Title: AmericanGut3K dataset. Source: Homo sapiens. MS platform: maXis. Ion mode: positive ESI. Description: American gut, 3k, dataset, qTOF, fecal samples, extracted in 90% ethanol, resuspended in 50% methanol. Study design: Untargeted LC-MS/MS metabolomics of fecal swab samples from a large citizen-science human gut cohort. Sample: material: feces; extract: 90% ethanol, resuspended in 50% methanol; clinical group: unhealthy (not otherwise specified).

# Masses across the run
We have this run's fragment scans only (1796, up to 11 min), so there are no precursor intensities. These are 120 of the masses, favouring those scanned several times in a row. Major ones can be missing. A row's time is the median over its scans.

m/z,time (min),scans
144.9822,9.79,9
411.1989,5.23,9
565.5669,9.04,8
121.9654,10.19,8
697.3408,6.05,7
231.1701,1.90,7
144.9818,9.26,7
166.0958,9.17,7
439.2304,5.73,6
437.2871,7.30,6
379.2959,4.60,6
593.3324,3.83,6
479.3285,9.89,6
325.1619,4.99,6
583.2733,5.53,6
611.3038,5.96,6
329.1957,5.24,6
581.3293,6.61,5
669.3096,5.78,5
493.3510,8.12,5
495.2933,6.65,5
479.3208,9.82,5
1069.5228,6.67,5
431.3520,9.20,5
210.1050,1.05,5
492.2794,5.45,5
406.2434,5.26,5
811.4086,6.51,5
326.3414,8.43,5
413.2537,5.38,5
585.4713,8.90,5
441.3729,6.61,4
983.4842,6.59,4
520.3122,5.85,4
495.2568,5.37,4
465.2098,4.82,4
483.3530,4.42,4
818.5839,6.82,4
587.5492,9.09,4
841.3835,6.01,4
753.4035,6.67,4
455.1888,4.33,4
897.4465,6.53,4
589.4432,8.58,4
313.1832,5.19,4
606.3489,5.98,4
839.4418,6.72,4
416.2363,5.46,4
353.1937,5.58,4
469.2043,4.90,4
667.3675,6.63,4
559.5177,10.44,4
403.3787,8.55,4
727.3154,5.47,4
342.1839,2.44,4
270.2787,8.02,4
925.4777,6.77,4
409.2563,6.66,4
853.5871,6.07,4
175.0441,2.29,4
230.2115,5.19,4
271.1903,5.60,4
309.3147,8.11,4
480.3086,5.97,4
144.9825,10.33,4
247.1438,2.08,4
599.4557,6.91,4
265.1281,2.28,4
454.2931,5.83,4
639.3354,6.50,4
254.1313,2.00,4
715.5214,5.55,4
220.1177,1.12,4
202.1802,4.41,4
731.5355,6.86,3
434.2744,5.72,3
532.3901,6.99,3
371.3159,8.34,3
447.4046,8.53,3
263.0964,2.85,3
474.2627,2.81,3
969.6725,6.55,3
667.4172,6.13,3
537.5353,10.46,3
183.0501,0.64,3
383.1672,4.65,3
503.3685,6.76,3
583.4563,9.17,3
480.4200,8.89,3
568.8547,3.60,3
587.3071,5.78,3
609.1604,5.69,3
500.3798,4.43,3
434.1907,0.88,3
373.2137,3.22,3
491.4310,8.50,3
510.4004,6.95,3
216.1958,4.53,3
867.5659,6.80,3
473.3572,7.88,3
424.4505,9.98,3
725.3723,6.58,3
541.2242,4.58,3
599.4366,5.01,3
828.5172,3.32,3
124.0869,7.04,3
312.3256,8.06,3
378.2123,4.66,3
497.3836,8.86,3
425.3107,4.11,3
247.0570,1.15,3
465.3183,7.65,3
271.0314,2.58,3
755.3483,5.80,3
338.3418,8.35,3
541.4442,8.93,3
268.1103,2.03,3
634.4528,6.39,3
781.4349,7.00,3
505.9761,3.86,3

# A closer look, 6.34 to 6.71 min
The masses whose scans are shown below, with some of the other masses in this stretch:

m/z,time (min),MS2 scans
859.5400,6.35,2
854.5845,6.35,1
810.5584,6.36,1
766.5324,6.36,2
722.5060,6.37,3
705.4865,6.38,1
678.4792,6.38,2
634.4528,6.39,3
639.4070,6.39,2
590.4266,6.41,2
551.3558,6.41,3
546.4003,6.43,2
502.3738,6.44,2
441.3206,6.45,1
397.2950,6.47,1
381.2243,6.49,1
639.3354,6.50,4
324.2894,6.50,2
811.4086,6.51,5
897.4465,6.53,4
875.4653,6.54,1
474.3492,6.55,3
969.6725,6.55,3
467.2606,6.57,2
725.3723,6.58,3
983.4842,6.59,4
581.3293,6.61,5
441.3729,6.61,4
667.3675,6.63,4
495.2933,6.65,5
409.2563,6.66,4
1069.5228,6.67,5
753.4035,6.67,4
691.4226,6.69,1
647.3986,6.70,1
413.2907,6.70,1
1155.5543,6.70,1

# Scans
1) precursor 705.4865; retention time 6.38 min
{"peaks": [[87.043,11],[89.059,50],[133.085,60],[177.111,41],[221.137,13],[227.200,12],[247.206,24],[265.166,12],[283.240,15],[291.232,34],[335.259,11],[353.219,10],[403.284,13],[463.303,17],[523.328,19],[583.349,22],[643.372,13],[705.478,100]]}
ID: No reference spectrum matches. No confident formula. By mass alone: 89.059 C4H9O2+, 87.043 C4H7O2+.

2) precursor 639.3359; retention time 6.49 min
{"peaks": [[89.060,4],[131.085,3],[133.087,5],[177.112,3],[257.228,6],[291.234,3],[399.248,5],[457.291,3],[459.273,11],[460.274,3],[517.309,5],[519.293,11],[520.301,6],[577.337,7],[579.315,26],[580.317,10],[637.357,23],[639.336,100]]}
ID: Best ion formula, uncertain: C31H52NaO12+. This scan alone may not settle the call. Confidence 0.79.
Fragment ions: m/z 89.060 C4H9O2+ | m/z 131.085 C10H11+ | m/z 399.248 C23H36NaO4+ | m/z 457.291 C26H42NaO5+ | m/z 459.273 C25H40NaO6+ | m/z 577.337 C30H50NaO9+ | m/z 639.336 precursor

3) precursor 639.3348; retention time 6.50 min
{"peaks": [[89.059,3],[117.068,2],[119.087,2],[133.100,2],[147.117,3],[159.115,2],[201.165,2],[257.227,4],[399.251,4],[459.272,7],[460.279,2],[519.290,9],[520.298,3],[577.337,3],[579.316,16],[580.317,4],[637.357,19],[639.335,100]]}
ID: Best ion formula, uncertain: C31H52NaO12+. This scan alone may not settle the call. Confidence 0.79.
Fragment ions: m/z 89.059 C4H9O2+ | m/z 147.117 C11H15+ | m/z 201.165 C15H21+ | m/z 257.227 C19H29+ | m/z 399.251 C23H36NaO4+ | m/z 459.272 C25H40NaO6+ | m/z 460.279 C25H41NaO6+• | m/z 519.290 C27H44NaO8+ | m/z 520.298 C27H45NaO8+• | m/z 577.337 C30H50NaO9+ | m/z 639.335 precursor

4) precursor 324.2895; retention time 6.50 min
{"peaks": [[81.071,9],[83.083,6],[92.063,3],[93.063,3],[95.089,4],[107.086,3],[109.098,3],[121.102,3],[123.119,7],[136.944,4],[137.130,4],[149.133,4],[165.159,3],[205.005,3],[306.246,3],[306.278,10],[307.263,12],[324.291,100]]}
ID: A weak lead: NAE 18:2, C20H37NO2, [M+H]+.

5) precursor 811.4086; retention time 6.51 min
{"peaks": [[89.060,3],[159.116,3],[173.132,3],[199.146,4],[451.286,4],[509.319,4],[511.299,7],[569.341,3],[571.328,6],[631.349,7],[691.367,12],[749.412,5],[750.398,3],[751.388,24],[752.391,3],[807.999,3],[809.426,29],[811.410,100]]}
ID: Best ion formula, uncertain: C39H64NaO16+. This scan alone may not settle the call. Confidence 0.81.
Fragment ions: m/z 89.060 C4H9O2+ | m/z 159.116 C12H15+ | m/z 173.132 C13H17+ | m/z 511.299 C29H44NaO6+ | m/z 569.341 C32H50NaO7+ | m/z 571.328 C26H51O13+ | m/z 631.349 C28H55O15+ | m/z 811.410 precursor

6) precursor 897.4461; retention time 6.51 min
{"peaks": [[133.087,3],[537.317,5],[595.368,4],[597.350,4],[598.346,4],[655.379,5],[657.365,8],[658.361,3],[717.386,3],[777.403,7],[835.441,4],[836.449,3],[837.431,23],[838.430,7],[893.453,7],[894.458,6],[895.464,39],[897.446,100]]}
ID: Best ion formula, uncertain: C43H70NaO18+. This scan alone may not settle the call.

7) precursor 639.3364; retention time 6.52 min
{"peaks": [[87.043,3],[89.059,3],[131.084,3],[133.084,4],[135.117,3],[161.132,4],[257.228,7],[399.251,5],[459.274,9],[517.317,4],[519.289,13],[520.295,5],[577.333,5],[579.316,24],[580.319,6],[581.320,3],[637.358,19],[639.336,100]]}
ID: Best ion formula, uncertain: C31H52NaO12+. This scan alone may not settle the call. Confidence 0.79.
Fragment ions: m/z 87.043 C4H7O2+ | m/z 89.059 C4H9O2+ | m/z 135.117 C10H15+ | m/z 161.132 C12H17+ | m/z 399.251 C23H36NaO4+ | m/z 517.317 C30H45O7+ | m/z 519.289 C27H44NaO8+ | m/z 577.333 C30H50NaO9+ | m/z 639.336 precursor

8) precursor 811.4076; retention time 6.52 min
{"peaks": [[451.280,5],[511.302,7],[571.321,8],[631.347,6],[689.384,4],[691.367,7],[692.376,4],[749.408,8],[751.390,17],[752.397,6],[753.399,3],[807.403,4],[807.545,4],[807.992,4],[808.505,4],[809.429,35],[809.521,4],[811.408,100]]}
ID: Best ion formula, uncertain: C39H64NaO16+. This scan alone may not settle the call. Confidence 0.81.
Fragment ions: m/z 451.280 C27H40NaO4+ | m/z 511.302 C29H44NaO6+ | m/z 571.321 C31H48NaO8+ | m/z 631.347 C33H52NaO10+ | m/z 749.408 C38H62NaO13+ | m/z 753.399 C37H62NaO14+ | m/z 811.408 precursor

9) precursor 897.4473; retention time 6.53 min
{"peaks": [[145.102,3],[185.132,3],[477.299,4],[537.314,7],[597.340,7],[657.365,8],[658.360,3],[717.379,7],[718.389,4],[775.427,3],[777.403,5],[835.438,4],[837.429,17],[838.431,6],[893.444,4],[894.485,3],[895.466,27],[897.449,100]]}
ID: Best ion formula, uncertain: C43H70NaO18+. Another ion of the same compound would help confirm this. Confidence 0.77.
Fragment ions: m/z 145.102 C11H13+ | m/z 185.132 C14H17+ | m/z 597.340 C33H50NaO8+ | m/z 717.379 C37H58NaO12+ | m/z 718.389 C37H59NaO12+• | m/z 835.438 C42H68NaO15+ | m/z 837.429 C43H65O16+ | m/z 897.449 precursor

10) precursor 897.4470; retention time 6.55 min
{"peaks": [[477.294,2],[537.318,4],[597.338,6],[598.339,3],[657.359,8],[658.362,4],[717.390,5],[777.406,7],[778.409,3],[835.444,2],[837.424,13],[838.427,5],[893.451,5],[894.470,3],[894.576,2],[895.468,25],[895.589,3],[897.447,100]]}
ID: Best ion formula, uncertain: C43H70NaO18+. This scan alone may not settle the call. Confidence 0.71.
Fragment ions: m/z 477.294 C29H42NaO4+ | m/z 537.318 C31H46NaO6+ | m/z 597.338 C33H50NaO8+ | m/z 657.359 C35H54NaO10+ | m/z 835.444 C42H68NaO15+ | m/z 897.447 precursor

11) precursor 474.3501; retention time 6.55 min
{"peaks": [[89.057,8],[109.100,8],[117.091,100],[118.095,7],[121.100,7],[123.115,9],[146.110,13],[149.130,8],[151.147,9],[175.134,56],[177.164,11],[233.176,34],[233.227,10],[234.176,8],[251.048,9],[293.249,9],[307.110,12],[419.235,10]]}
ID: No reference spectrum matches. No confident formula. By mass alone: 151.147 C11H19+, 121.100 C9H13+, 117.091 C6H13O2+.

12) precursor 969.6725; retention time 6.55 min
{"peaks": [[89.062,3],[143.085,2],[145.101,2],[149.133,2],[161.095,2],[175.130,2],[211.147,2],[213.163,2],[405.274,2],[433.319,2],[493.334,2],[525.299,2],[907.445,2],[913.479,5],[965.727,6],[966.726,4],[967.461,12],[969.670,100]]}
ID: Composition C48H98NaO17+; not identified further. Another ion of the same compound would help confirm this.

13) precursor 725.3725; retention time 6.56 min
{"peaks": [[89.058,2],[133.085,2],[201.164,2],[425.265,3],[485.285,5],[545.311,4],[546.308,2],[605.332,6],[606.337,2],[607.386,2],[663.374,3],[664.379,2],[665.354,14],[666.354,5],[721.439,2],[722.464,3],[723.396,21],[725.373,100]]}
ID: Best ion formula, uncertain: C35H58NaO14+. This scan alone may not settle the call. Confidence 0.79.
Fragment ions: m/z 201.164 C15H21+ | m/z 425.265 C25H38NaO4+ | m/z 485.285 C27H42NaO6+ | m/z 545.311 C29H46NaO8+ | m/z 607.386 C34H55O9+ | m/z 663.374 C34H56NaO11+ | m/z 665.354 C35H53O12+ | m/z 725.373 precursor

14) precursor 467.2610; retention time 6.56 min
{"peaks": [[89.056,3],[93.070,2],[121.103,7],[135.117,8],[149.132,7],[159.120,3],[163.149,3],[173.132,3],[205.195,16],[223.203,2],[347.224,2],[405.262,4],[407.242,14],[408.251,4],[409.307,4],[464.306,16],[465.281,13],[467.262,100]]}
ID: Best ion formula, uncertain: C23H40NaO8+.

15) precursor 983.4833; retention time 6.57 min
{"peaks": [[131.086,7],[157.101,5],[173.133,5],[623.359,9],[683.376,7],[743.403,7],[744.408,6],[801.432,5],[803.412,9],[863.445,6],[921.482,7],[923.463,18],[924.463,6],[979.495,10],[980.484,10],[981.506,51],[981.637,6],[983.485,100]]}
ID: Best ion formula, uncertain: C47H76NaO20+. This scan alone may not settle the call.

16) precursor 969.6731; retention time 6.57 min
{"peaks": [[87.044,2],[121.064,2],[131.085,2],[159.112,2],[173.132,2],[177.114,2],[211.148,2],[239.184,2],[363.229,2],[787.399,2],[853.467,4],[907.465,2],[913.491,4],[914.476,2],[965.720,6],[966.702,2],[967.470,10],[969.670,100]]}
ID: Best ion formula, uncertain: C48H98NaO17+. Another ion of the same compound would help confirm this.

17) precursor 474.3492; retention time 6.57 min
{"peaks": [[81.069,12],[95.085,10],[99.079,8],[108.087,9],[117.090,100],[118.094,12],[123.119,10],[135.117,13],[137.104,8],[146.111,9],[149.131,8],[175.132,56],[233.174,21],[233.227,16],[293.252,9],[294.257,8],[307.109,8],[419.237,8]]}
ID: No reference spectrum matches. No confident formula. By mass alone: 135.117 C10H15+, 95.085 C7H11+, 81.069 C6H9+.

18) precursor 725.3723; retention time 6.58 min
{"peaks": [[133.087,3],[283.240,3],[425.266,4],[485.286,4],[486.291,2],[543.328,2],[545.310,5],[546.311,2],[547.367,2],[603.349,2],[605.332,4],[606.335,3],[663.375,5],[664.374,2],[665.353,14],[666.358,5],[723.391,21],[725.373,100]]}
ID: Best ion formula, uncertain: C35H58NaO14+. This scan alone may not settle the call. Confidence 0.79.
Fragment ions: m/z 425.266 C25H38NaO4+ | m/z 485.286 C27H42NaO6+ | m/z 545.310 C29H46NaO8+ | m/z 725.373 precursor

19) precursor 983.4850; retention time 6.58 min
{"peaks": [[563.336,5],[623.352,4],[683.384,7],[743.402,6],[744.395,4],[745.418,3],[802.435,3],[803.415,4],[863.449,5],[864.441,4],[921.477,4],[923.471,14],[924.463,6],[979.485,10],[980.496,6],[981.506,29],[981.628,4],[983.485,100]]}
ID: Best ion formula, uncertain: C47H76NaO20+. This scan alone may not settle the call.

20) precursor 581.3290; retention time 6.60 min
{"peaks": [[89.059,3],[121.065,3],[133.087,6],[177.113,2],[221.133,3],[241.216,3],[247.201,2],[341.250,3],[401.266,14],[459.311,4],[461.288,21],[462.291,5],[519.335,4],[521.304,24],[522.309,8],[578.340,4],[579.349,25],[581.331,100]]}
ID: Best ion formula, uncertain: C29H50NaO10+.

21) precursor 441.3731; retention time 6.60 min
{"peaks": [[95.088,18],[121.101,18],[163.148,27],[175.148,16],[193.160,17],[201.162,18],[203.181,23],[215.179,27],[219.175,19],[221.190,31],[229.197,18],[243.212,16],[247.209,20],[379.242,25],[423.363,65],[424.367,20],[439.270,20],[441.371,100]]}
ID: Composition C30H49O2+; not identified further.

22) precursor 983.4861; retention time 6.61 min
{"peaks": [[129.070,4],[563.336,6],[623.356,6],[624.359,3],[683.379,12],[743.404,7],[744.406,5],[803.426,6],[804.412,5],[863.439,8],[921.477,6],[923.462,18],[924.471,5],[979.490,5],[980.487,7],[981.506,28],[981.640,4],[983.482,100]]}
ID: Best ion formula, uncertain: C47H76NaO20+. This scan alone may not settle the call. Confidence 0.81.
Fragment ions: m/z 129.070 C10H9+ | m/z 624.359 C35H53NaO8+• | m/z 921.477 C46H74NaO17+ | m/z 983.482 precursor

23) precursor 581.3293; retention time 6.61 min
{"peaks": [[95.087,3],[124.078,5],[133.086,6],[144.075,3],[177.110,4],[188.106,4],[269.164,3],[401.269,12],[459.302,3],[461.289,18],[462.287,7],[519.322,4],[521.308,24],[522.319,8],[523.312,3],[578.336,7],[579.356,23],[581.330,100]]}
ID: Best ion formula, uncertain: C31H49O10+. This scan alone may not settle the call. Confidence 0.75.
Fragment ions: m/z 401.269 C25H37O4+ | m/z 461.289 C27H41O6+ | m/z 521.308 C29H45O8+ | m/z 522.319 C29H46O8+• | m/z 581.330 precursor

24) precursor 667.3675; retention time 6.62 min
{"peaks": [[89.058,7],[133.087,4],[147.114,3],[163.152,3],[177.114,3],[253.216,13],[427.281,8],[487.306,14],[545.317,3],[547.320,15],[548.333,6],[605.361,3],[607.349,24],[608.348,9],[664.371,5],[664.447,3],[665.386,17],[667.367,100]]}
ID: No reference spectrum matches. No confident formula. Mass differences fit C6H12O6 to 487.306.

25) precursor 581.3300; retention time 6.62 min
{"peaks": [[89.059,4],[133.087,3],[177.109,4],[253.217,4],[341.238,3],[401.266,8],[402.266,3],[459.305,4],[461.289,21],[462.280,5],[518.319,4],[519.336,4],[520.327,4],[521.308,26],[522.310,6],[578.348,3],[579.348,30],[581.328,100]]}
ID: Best ion formula, uncertain: C29H50NaO10+. Confidence 0.57.
Fragment ions: m/z 89.059 C4H9O2+ | m/z 253.217 C16H29O2+ | m/z 401.266 C23H38NaO4+ | m/z 459.305 C26H44NaO5+ | m/z 518.319 C28H47NaO7+• | m/z 521.308 C27H46NaO8+ | m/z 581.328 precursor

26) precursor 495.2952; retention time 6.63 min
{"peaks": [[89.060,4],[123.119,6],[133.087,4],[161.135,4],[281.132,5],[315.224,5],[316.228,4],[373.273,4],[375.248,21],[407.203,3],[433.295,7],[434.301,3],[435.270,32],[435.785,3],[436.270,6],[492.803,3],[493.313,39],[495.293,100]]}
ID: Best ion formula, uncertain: C25H44NaO8+. This scan alone may not settle the call.

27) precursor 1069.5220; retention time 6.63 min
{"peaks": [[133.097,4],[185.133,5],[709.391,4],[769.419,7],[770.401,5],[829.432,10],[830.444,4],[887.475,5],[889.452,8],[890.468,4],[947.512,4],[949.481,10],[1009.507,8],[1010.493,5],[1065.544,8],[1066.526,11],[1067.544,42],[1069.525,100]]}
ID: Best ion formula, uncertain: C51H82NaO22+. This scan alone may not settle the call.

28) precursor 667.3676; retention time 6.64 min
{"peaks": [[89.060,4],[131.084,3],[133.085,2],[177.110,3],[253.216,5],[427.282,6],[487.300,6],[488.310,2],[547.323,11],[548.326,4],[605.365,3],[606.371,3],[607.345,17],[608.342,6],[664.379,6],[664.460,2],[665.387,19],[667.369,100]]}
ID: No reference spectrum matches. No confident formula. Mass differences fit C2H4O2 to 607.345. By mass alone: 89.060 C4H9O2+.

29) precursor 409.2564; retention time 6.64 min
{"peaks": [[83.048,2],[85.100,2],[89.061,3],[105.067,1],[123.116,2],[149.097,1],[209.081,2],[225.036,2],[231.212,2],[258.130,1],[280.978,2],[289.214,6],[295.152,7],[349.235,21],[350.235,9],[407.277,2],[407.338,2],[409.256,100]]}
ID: Best ion formula, uncertain: C23H37O6+. This scan alone may not settle the call. Confidence 0.81.
Fragment ions: m/z 83.048 C5H7O+ | m/z 85.100 C6H13+ | m/z 123.116 C9H15+ | m/z 209.081 C11H13O4+ | m/z 289.214 C19H29O2+ | m/z 295.152 C16H23O5+ | m/z 349.235 C21H33O4+ | m/z 409.256 precursor

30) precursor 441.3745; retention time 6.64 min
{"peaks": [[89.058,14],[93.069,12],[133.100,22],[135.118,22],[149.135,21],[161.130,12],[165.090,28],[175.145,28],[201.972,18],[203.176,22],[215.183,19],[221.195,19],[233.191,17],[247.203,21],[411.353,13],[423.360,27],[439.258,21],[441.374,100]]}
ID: Best ion formula, uncertain: C30H49O2+.

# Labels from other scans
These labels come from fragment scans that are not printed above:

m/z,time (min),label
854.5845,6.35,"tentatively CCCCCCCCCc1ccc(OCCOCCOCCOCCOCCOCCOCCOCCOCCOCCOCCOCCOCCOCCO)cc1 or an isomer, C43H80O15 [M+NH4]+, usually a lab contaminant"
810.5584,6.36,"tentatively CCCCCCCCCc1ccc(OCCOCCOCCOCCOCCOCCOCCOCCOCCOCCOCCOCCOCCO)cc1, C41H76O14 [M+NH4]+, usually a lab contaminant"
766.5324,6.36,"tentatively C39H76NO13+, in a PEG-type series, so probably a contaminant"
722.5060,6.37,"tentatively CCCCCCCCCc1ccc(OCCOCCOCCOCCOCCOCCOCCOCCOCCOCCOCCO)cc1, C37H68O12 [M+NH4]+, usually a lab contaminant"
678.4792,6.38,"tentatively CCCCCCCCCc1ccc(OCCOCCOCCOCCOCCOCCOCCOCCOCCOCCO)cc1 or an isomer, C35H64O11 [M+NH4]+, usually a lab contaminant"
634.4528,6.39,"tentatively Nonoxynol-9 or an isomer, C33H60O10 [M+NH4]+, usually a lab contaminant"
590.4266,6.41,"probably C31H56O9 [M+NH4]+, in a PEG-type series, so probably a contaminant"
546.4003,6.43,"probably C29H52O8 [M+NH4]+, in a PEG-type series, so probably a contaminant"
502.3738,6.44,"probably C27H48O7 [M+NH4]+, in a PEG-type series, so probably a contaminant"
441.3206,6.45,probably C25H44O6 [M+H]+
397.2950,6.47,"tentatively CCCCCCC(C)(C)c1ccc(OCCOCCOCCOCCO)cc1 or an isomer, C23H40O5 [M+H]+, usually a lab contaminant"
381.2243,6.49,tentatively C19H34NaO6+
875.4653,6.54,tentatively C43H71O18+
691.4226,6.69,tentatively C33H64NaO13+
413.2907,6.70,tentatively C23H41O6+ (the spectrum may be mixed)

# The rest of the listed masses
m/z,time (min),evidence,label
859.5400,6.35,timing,"probably [M+Na]+ of the molecule that gives 854.5845 (C43H80O15), usually a lab contaminant"
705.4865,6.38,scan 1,not assigned
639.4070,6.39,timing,"probably [M+Na]+ of the molecule that gives 634.4528 (tentatively Nonoxynol-9 or an isomer), usually a lab contaminant"
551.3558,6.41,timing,"probably [M+Na]+ of the molecule that gives 546.4003 (C29H52O8), in a PEG-type series, so probably a contaminant"
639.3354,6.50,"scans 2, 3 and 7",tentatively C31H52NaO12+
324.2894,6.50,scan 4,"tentatively NAE 18:2, C20H37NO2 [M+H]+"
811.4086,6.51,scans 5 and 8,tentatively C39H64NaO16+
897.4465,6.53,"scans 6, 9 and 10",tentatively C43H70NaO18+
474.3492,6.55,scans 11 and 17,not assigned
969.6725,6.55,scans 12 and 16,probably C48H98NaO17+
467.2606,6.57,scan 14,tentatively C23H40NaO8+
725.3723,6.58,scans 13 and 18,tentatively C35H58NaO14+
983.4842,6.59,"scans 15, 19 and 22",tentatively C47H76NaO20+
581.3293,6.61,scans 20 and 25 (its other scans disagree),tentatively C29H50NaO10+
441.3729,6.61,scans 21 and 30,probably C30H49O2+
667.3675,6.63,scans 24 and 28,not assigned
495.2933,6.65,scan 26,tentatively C25H44NaO8+
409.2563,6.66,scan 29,tentatively C23H37O6+
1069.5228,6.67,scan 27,tentatively C51H82NaO22+
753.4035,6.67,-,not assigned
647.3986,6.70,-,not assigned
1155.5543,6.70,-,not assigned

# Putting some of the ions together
- At 6.35 min, 2 masses probably come from one molecule, tentatively CCCCCCCCCc1ccc(OCCOCCOCCOCCOCCOCCOCCOCCOCCOCCOCCOCCOCCOCCO)cc1 or an isomer (C43H80O15), usually a lab contaminant: 854.5845 [M+NH4]+ and 859.5400 [M+Na]+.
- At 6.39 min, 2 masses probably come from one molecule, tentatively Nonoxynol-9 or an isomer (C33H60O10), usually a lab contaminant: 634.4528 [M+NH4]+ and 639.4070 [M+Na]+.
- At 6.43 min, 2 masses probably come from one molecule, C29H52O8, in a PEG-type series, so probably a contaminant: 546.4003 [M+NH4]+ and 551.3558 [M+Na]+.